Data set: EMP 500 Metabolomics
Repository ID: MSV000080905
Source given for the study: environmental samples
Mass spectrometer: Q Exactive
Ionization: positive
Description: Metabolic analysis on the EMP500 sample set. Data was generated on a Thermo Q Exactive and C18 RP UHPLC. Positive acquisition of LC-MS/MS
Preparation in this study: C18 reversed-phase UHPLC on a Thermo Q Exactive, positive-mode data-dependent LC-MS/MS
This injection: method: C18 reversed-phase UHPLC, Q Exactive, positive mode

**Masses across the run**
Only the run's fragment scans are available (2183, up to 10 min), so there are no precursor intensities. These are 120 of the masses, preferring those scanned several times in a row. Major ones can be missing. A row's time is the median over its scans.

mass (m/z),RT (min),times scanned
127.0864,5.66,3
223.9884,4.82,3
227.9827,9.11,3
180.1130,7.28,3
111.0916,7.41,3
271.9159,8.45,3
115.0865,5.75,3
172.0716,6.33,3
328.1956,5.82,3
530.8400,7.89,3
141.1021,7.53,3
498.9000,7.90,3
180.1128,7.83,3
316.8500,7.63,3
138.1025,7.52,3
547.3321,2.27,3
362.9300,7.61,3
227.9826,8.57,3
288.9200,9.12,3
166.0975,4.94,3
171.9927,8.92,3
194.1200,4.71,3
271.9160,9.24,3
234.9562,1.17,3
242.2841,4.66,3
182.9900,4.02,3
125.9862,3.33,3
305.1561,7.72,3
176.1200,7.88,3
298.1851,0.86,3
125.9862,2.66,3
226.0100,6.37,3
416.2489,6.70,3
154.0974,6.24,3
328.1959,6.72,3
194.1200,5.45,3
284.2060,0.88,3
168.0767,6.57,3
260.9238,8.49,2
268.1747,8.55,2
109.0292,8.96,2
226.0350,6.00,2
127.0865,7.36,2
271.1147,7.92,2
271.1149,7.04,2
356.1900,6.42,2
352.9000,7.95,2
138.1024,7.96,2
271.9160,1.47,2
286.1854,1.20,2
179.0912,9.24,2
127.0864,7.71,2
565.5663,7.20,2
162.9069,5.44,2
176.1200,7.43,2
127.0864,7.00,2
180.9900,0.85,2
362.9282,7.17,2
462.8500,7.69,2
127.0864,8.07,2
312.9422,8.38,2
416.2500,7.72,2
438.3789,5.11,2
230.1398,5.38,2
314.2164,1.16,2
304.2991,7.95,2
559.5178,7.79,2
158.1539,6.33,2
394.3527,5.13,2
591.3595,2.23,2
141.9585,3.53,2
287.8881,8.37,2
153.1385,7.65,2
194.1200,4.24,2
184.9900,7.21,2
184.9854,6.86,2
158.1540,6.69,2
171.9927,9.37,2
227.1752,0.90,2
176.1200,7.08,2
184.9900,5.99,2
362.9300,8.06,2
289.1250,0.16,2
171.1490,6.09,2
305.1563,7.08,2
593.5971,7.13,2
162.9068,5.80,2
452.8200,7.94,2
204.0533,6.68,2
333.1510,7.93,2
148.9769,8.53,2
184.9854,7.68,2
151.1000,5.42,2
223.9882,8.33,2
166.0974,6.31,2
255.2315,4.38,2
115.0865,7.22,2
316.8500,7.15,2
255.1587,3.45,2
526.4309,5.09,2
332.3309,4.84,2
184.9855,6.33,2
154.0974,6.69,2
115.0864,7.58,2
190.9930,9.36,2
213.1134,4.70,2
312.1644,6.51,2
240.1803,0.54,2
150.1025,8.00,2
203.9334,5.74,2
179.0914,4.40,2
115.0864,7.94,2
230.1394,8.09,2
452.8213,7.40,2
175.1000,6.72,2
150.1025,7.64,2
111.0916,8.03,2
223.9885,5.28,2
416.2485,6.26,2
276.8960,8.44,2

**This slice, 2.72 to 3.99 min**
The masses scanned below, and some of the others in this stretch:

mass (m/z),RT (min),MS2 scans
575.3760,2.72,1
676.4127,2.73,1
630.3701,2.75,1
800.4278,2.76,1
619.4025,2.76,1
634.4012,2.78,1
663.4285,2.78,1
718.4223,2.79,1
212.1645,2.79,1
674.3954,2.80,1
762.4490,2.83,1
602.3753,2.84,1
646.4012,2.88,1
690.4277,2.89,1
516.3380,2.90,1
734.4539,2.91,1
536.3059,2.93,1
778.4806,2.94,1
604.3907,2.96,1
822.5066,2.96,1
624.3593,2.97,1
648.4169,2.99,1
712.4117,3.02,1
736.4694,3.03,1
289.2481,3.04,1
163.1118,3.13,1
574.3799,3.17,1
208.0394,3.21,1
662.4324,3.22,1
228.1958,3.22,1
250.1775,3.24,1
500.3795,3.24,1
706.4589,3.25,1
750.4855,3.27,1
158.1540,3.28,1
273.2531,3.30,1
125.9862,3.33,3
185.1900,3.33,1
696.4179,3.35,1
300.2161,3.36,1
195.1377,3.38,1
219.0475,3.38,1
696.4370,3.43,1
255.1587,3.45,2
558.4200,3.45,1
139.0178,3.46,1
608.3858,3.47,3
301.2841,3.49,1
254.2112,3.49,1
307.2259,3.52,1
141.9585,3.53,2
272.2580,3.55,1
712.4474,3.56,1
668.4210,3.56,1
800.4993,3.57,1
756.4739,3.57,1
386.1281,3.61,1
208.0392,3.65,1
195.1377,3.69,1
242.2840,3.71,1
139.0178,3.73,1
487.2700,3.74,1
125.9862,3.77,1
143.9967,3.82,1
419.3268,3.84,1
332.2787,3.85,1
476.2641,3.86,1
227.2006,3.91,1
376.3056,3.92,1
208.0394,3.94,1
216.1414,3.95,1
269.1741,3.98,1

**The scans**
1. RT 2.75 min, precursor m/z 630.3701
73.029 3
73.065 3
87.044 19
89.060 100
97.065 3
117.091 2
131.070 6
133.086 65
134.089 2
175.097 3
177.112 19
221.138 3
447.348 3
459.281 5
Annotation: The ion is C26H57NNaO14+. This ion alone may not settle the call. Estimated probability 0.91.
Fragment ions: 87.044 C4H7O2+; 89.060 C4H9O2+; 131.070 C6H11O3+; 177.112 C8H17O4+; 459.281 C20H43O11+

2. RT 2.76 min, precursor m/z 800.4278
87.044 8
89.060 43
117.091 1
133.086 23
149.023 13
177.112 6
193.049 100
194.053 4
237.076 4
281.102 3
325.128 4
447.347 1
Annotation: Tentative composition C36H66NO18+. Estimated probability 0.66.
Fragment ions: 87.044 C4H7O2+; 89.060 C4H9O2+; 149.023 C8H5O3+; 177.112 C8H17O4+; 193.049 C10H9O4+; 237.076 C12H13O5+; 325.128 C16H21O7+

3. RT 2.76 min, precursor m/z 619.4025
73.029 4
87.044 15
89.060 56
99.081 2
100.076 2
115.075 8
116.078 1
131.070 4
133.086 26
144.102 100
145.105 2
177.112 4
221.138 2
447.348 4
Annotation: Tentative composition C27H59N2O13+. This ion alone may not settle the call. Estimated probability 0.63.
Fragment ions: 73.029 C3H5O2+; 87.044 C4H7O2+; 89.060 C4H9O2+; 115.075 C6H11O2+; 131.070 C6H11O3+; 144.102 C7H14NO2+; 177.112 C8H17O4+

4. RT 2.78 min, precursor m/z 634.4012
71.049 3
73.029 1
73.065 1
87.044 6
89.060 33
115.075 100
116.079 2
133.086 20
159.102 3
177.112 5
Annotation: Ion C28H60NO14+, likely [M+NH4]+ of C28H56O14; structure open. Estimated probability 0.97.
Possible structures for C28H56O14 [M+NH4]+ (probability): CCCC(=O)OCCOCCOCCOCCOCCOCCOCCOCCOCCOCCOCCOCCO 0.28; O=C(O)CCCCCOCCOCCOCCOCCOCCOCCOCCOCCOCCOCCOCCO (in silico) 0.04; something else 0.68
Fragment ions: 87.044 C4H7O2+; 89.060 C4H9O2+; 115.075 C6H11O2+; 177.112 C8H17O4+

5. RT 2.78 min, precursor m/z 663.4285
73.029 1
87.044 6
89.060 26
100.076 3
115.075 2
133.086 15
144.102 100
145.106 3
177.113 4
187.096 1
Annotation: Small ions: 89.060 C4H9O2+, 87.044 C4H7O2+. Commonly read as 89.060 (polyethylene glycol unit), though other structures fit. Formula: undetermined. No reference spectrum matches.

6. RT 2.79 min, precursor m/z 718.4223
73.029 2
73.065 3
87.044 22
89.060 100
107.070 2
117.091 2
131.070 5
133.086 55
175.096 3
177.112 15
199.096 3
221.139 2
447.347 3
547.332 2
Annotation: Small ions: 89.060 C4H9O2+, 87.044 C4H7O2+. Commonly read as 89.060 (polyethylene glycol unit), though other structures fit. Formula: undetermined. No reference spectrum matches.

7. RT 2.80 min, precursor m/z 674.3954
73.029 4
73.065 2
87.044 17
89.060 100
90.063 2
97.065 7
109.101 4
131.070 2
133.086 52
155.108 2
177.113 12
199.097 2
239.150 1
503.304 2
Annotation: Tentative composition C28H61NNaO15+. This ion alone may not settle the call. Estimated probability 0.82.
Fragment ions: 73.029 C3H5O2+; 87.044 C4H7O2+; 89.060 C4H9O2+; 97.065 C6H9O+; 109.101 C8H13+; 177.113 C8H17O4+

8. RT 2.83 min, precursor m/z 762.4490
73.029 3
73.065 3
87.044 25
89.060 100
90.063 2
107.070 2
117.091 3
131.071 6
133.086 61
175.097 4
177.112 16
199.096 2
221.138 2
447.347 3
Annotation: Small ions: 89.060 C4H9O2+, 87.044 C4H7O2+. Commonly read as 89.060 (polyethylene glycol unit), though other structures fit. Formula: undetermined. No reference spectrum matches.

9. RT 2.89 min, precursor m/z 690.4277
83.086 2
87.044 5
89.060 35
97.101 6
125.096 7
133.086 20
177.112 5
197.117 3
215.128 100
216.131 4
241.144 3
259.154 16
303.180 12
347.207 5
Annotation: Ion C31H64NO15+, likely [M+NH4]+ of C31H60O15; structure open. Estimated probability 0.98.
Possible structures for C31H60O15 [M+NH4]+ (probability): O=C(O)CCCCCCCC(=O)OCCOCCOCCOCCOCCOCCOCCOCCOCCOCCOCCO (in silico) 0.20; something else 0.80
Fragment ions: 87.044 C4H7O2+; 89.060 C4H9O2+; 97.101 C7H13+; 125.096 C8H13O+; 177.112 C8H17O4+; 215.128 C11H19O4+; 259.154 C13H23O5+; 303.180 C15H27O6+; 347.207 C17H31O7+

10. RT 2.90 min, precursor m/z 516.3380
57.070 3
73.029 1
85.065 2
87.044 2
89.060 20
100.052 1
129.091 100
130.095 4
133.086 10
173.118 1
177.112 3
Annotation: Ion C23H50NO11+, likely [M+NH4]+ of C23H46O11; structure open. Estimated probability 0.98.
Fragment ions: 89.060 C4H9O2+; 129.091 C7H13O2+

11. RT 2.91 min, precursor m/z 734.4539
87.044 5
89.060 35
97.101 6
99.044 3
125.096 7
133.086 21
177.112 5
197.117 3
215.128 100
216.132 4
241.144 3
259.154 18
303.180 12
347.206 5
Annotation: Ion C33H68NO16+, likely [M+NH4]+ of C33H64O16; structure open. Estimated probability 0.86.
Fragment ions: 87.044 C4H7O2+; 89.060 C4H9O2+; 97.101 C7H13+; 125.096 C8H13O+; 177.112 C8H17O4+; 215.128 C11H19O4+; 259.154 C13H23O5+; 303.180 C15H27O6+; 347.206 C17H31O7+

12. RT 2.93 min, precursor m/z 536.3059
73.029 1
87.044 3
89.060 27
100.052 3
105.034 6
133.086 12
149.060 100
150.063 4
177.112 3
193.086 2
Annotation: [M+NH4]+ of C25H42O11; best candidate, uncertain: O=C(OCCOCCOCCOCCOCCOCCOCCOCCOCCO)c1ccccc1. Estimated probability 0.68.
Possible structures for C25H42O11 [M+NH4]+ (probability): O=C(OCCOCCOCCOCCOCCOCCOCCOCCOCCO)c1ccccc1 0.68; something else 0.32
Fragment ions: 89.060 C4H9O2+; 105.034 C7H5O+; 149.060 C9H9O2+

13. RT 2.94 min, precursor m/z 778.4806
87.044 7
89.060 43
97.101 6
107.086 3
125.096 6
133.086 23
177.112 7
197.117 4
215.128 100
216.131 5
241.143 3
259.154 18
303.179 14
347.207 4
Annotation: Ion C35H72NO17+, likely [M+NH4]+ of C35H68O17; structure open. Estimated probability 0.99.
Possible structures for C35H68O17 [M+NH4]+ (probability): O=C(O)CCCCCCCC(=O)OCCOCCOCCOCCOCCOCCOCCOCCOCCOCCOCCOCCOCCO (in silico) 0.22; something else 0.78
Fragment ions: 87.044 C4H7O2+; 89.060 C4H9O2+; 97.101 C7H13+; 125.096 C8H13O+; 177.112 C8H17O4+; 215.128 C11H19O4+; 259.154 C13H23O5+; 303.179 C15H27O6+; 347.207 C17H31O7+

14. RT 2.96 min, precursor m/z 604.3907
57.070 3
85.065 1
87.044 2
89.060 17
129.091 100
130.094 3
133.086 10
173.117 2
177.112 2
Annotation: Ion C27H58NO13+, likely [M+NH4]+ of C27H54O13; structure open. Estimated probability 0.98.
Possible structures for C27H54O13 [M+NH4]+ (probability): CCC(C)C(=O)OCCOCCOCCOCCOCCOCCOCCOCCOCCOCCOCCO 0.23; CC(C)CC(=O)OCCOCCOCCOCCOCCOCCOCCOCCOCCOCCOCCO (in silico) 0.06; CCCCC(=O)OCCOCCOCCOCCOCCOCCOCCOCCOCCOCCOCCO (in silico) 0.05; something else 0.66
Fragment ions: 89.060 C4H9O2+; 129.091 C7H13O2+

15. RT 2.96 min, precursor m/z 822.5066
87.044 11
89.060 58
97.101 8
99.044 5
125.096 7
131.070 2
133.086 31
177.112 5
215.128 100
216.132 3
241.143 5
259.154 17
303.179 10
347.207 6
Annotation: Ion C37H76NO18+, likely [M+NH4]+ of C37H72O18; structure open. Estimated probability 0.94.
Possible structures for C37H72O18 [M+NH4]+ (probability): O=C(O)CCCCCCCC(=O)OCCOCCOCCOCCOCCOCCOCCOCCOCCOCCOCCOCCOCCOCCO (in silico) 0.17; something else 0.83
Fragment ions: 87.044 C4H7O2+; 89.060 C4H9O2+; 97.101 C7H13+; 99.044 C5H7O2+; 125.096 C8H13O+; 177.112 C8H17O4+; 215.128 C11H19O4+; 241.143 C13H21O4+; 259.154 C13H23O5+; 303.179 C15H27O6+; 347.207 C17H31O7+

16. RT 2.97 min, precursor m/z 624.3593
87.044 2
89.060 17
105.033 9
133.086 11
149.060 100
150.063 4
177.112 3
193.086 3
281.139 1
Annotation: Ion C29H54NO13+, likely [M+NH4]+ of C29H50O13; structure open. Estimated probability 0.99.
Possible structures for C29H50O13 [M+NH4]+ (probability): O=C(OCCOCCOCCOCCOCCOCCOCCOCCOCCOCCOCCO)c1ccccc1 (in silico) 0.21; something else 0.79
Fragment ions: 89.060 C4H9O2+; 105.033 C7H5O+; 149.060 C9H9O2+

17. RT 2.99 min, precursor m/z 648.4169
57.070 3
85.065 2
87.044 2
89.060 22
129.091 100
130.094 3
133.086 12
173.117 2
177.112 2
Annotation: Ion C29H62NO14+, likely [M+NH4]+ of C29H58O14; structure open. Estimated probability 0.99.
Possible structures for C29H58O14 [M+NH4]+ (probability): CCC(C)C(=O)OCCOCCOCCOCCOCCOCCOCCOCCOCCOCCOCCOCCO 0.18; CC(C)CC(=O)OCCOCCOCCOCCOCCOCCOCCOCCOCCOCCOCCOCCO (in silico) 0.06; CCCCC(=O)OCCOCCOCCOCCOCCOCCOCCOCCOCCOCCOCCOCCO (in silico) 0.05; something else 0.71
Fragment ions: 89.060 C4H9O2+; 129.091 C7H13O2+

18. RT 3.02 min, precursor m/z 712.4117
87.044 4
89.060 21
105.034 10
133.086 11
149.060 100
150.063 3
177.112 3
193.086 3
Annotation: Small ions: 89.060 C4H9O2+. Commonly read as 89.060 (polyethylene glycol unit), though other structures fit. Candidate ion formulas, none certain: C33H62NO15+ 0.44. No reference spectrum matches.

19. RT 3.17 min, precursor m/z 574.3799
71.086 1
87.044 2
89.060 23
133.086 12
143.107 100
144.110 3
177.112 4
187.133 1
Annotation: [M+NH4]+ of C26H52O12, probably CCCCCC(=O)OCCOCCOCCOCCOCCOCCOCCOCCOCCOCCO. Estimated probability 0.73. Likely class: Fatty Acyls.
Possible structures for C26H52O12 [M+NH4]+ (probability): CCCCCC(=O)OCCOCCOCCOCCOCCOCCOCCOCCOCCOCCO 0.73; something else 0.27
Fragment ions: 89.060 C4H9O2+ (*CCOCCO); 143.107 C8H15O2+ (*CCOC(=O)CCCCC)

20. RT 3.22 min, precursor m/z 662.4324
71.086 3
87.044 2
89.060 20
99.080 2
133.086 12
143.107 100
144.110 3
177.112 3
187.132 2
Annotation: [M+NH4]+ of C30H60O14, probably CCCCCC(=O)OCCOCCOCCOCCOCCOCCOCCOCCOCCOCCOCCOCCO. Estimated probability 0.74. Likely class: Fatty Acyls.
Possible structures for C30H60O14 [M+NH4]+ (probability): CCCCCC(=O)OCCOCCOCCOCCOCCOCCOCCOCCOCCOCCOCCOCCO 0.74; something else 0.26
Fragment ions: 89.060 C4H9O2+ (*CCOCCO); 143.107 C8H15O2+ (*CCOC(=O)CCCCC)

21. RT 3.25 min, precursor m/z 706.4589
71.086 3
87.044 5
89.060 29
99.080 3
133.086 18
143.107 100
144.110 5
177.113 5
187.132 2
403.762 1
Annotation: Ion C32H68NO15+, likely [M+NH4]+ of C32H64O15; structure open. Estimated probability 0.99.
Possible structures for C32H64O15 [M+NH4]+ (probability): CCCCCC(=O)OCCOCCOCCOCCOCCOCCOCCOCCOCCOCCOCCOCCOCCO (in silico) 0.18; something else 0.82
Fragment ions: 87.044 C4H7O2+; 89.060 C4H9O2+; 143.107 C8H15O2+; 177.113 C8H17O4+

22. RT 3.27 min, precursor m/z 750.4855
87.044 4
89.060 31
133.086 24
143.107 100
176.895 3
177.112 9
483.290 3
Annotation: Ion C34H72NO16+, likely [M+NH4]+ of C34H68O16; structure open. Estimated probability 0.89.
Possible structures for C34H68O16 [M+NH4]+ (probability): CCCCCC(=O)OCCOCCOCCOCCOCCOCCOCCOCCOCCOCCOCCOCCOCCOCCO (in silico) 0.20; something else 0.80
Fragment ions: 87.044 C4H7O2+; 89.060 C4H9O2+; 143.107 C8H15O2+; 177.112 C8H17O4+

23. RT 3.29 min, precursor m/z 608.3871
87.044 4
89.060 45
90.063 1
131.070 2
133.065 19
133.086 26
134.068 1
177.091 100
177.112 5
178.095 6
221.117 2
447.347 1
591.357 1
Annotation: [M+NH4]+ of C26H54O14, probably HO-PEG13-OH, OCCOCCOCCOCCOCCOCCOCCOCCOCCOCCOCCOCCOCCO. Estimated probability 0.83.
Possible structures for C26H54O14 [M+NH4]+ (probability): HO-PEG13-OH, OCCOCCOCCOCCOCCOCCOCCOCCOCCOCCOCCOCCOCCO 0.83; something else 0.17
Fragment ions: 87.044 C4H7O2+; 89.060 C4H9O2+ (*CCOCCO); 133.065 C9H9O+; 177.091 C11H13O2+; 177.112 C8H17O4+ (*CCOCCOCCOCCO)

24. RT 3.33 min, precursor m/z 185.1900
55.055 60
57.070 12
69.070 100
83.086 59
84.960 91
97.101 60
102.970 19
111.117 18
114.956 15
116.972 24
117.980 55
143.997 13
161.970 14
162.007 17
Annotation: The ion is C12H25O+. Estimated probability 1.00.
Fragment ions: 55.055 C4H7+; 57.070 C4H9+; 69.070 C5H9+; 83.086 C6H11+; 97.101 C7H13+; 111.117 C8H15+

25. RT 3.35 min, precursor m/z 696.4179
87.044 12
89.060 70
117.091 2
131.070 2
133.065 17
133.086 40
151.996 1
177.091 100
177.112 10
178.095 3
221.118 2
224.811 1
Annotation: Small ions: 89.060 C4H9O2+, 87.044 C4H7O2+. Commonly read as 89.060 (polyethylene glycol unit), though other structures fit. Candidate ion formulas, none certain: C33H62NO14+ 0.21. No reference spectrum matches.

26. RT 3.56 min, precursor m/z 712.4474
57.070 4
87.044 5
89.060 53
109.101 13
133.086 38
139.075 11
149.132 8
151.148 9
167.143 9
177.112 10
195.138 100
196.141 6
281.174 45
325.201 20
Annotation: Tentative composition C32H67NNaO14+. This ion alone may not settle the call. Estimated probability 0.67.
Fragment ions: 87.044 C4H7O2+; 89.060 C4H9O2+; 109.101 C8H13+; 139.075 C8H11O2+; 149.132 C11H17+; 151.148 C11H19+; 167.143 C11H19O+; 177.112 C8H17O4+; 195.138 C12H19O2+

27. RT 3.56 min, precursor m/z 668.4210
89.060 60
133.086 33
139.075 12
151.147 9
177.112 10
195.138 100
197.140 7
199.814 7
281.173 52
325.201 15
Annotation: Ion C32H62NO13+, likely [M+NH4]+ of C32H58O13; structure open. Estimated probability 0.96.
Fragment ions: 89.060 C4H9O2+; 139.075 C8H11O2+; 177.112 C8H17O4+; 195.138 C12H19O2+; 281.173 C16H25O4+; 325.201 C18H29O5+

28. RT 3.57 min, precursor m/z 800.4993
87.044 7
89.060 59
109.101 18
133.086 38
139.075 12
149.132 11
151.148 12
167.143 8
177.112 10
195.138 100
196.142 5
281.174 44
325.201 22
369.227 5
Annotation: Small ions: 151.148 C11H19+, 149.132 C11H17+, 109.101 C8H13+, 89.060 C4H9O2+, 87.044 C4H7O2+. Commonly read as 89.060 (polyethylene glycol unit), though other structures fit. Formula: undetermined. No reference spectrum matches.

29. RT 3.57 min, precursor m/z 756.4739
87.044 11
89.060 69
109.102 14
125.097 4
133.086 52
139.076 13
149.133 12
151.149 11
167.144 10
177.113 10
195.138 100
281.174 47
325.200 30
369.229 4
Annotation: Small ions: 167.144 C11H19O+, 151.149 C11H19+, 149.133 C11H17+, 109.102 C8H13+, 89.060 C4H9O2+, 87.044 C4H7O2+. Commonly read as 89.060 (polyethylene glycol unit), though other structures fit. Candidate ion formulas, none certain: C36H70NO15+ 0.12. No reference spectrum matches.

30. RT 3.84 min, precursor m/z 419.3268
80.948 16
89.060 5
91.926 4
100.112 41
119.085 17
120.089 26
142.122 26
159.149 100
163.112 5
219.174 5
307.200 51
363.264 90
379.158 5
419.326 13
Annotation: Ion C25H43N2O3+, likely [M+H]+ of C25H42N2O3; structure open. Estimated probability 1.00. Likely class: Benzene and substituted derivatives.
Possible structures for C25H42N2O3 [M+H]+ (probability): CC(=O)NCCCCCCNC(=O)CCc1cc(C(C)(C)C)c(O)c(C(C)(C)C)c1 (in silico) 0.18; something else 0.82
Fragment ions: 100.112 C6H14N+; 119.085 C9H11+; 142.122 C8H16NO+; 159.149 C8H19N2O+; 163.112 C11H15O+; 219.174 C15H23O+; 307.200 C17H27N2O3+; 363.264 C21H35N2O3+; 419.326 precursor

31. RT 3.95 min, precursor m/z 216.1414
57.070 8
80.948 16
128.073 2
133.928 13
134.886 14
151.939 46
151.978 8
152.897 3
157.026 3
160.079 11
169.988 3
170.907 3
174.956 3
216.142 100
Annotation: Tentative composition C11H22NOS+. This ion alone may not settle the call.

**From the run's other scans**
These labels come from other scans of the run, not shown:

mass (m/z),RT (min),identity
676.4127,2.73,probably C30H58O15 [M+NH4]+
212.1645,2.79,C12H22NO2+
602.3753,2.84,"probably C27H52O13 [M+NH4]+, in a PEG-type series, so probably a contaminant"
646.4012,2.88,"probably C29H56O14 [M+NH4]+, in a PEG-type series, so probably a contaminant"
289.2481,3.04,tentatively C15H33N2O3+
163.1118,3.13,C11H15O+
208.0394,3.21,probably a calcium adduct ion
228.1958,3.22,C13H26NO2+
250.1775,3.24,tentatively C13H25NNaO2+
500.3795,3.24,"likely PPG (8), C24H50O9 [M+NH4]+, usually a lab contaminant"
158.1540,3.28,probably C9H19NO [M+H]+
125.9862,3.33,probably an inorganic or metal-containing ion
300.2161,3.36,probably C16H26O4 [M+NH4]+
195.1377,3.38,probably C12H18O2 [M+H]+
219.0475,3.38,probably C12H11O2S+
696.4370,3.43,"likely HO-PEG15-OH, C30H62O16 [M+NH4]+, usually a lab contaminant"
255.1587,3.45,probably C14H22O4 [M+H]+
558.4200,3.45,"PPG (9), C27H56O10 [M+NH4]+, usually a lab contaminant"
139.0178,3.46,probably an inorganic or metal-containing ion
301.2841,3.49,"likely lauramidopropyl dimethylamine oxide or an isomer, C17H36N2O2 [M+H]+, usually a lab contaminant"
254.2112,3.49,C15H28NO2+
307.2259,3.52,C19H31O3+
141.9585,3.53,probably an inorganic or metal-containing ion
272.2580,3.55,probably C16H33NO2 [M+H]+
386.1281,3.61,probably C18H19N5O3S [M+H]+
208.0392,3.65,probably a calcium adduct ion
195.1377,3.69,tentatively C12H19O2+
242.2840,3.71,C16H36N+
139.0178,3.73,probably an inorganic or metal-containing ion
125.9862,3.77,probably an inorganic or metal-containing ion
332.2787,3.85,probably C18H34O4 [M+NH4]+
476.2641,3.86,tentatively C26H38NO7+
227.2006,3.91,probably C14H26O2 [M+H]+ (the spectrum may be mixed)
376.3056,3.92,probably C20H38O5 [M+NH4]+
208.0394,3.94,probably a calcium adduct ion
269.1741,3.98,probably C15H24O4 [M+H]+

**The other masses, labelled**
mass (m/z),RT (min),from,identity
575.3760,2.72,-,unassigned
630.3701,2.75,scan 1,"probably C26H57NNaO14+, in a PEG-type series, so probably a contaminant"
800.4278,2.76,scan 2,tentatively C36H66NO18+
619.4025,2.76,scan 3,tentatively C27H59N2O13+
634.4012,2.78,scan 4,probably C28H56O14 [M+NH4]+
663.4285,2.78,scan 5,unassigned
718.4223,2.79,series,"probably a PEG-type polymer or detergent, one of a series 44.026 Da apart in neutral mass"
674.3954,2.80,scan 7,"tentatively C28H61NNaO15+, in a PEG-type series, so probably a contaminant"
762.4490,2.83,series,"probably a PEG-type polymer or detergent, one of a series 44.026 Da apart in neutral mass"
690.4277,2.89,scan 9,"probably C31H60O15 [M+NH4]+, in a PEG-type series, so probably a contaminant"
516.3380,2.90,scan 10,probably C23H46O11 [M+NH4]+
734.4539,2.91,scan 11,"probably C33H64O16 [M+NH4]+, in a PEG-type series, so probably a contaminant"
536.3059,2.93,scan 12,"tentatively O=C(OCCOCCOCCOCCOCCOCCOCCOCCOCCO)c1ccccc1, C25H42O11 [M+NH4]+, usually a lab contaminant"
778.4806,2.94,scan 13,"probably C35H68O17 [M+NH4]+, in a PEG-type series, so probably a contaminant"
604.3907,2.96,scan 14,probably C27H54O13 [M+NH4]+
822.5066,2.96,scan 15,"probably C37H72O18 [M+NH4]+, in a PEG-type series, so probably a contaminant"
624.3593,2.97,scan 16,"probably C29H50O13 [M+NH4]+, in a PEG-type series, so probably a contaminant"
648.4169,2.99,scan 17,probably C29H58O14 [M+NH4]+
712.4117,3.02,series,"probably a PEG-type polymer or detergent, one of a series 44.026 Da apart in neutral mass"
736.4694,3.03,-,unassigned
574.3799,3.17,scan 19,"likely CCCCCC(=O)OCCOCCOCCOCCOCCOCCOCCOCCOCCOCCO, C26H52O12 [M+NH4]+, usually a lab contaminant"
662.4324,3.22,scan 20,"likely CCCCCC(=O)OCCOCCOCCOCCOCCOCCOCCOCCOCCOCCOCCOCCO, C30H60O14 [M+NH4]+, usually a lab contaminant"
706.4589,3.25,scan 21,probably C32H64O15 [M+NH4]+
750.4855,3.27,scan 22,probably C34H68O16 [M+NH4]+
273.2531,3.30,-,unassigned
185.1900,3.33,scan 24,C12H25O+
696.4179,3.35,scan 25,unassigned
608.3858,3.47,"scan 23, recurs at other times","likely HO-PEG13-OH, C26H54O14 [M+NH4]+, usually a lab contaminant (perhaps background, or a peak's tail)"
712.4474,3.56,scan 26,tentatively C32H67NNaO14+
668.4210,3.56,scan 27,probably C32H58O13 [M+NH4]+
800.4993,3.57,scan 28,unassigned
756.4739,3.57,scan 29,unassigned
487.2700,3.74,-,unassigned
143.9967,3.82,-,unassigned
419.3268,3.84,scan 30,probably C25H42N2O3 [M+H]+
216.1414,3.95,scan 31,tentatively C11H22NOS+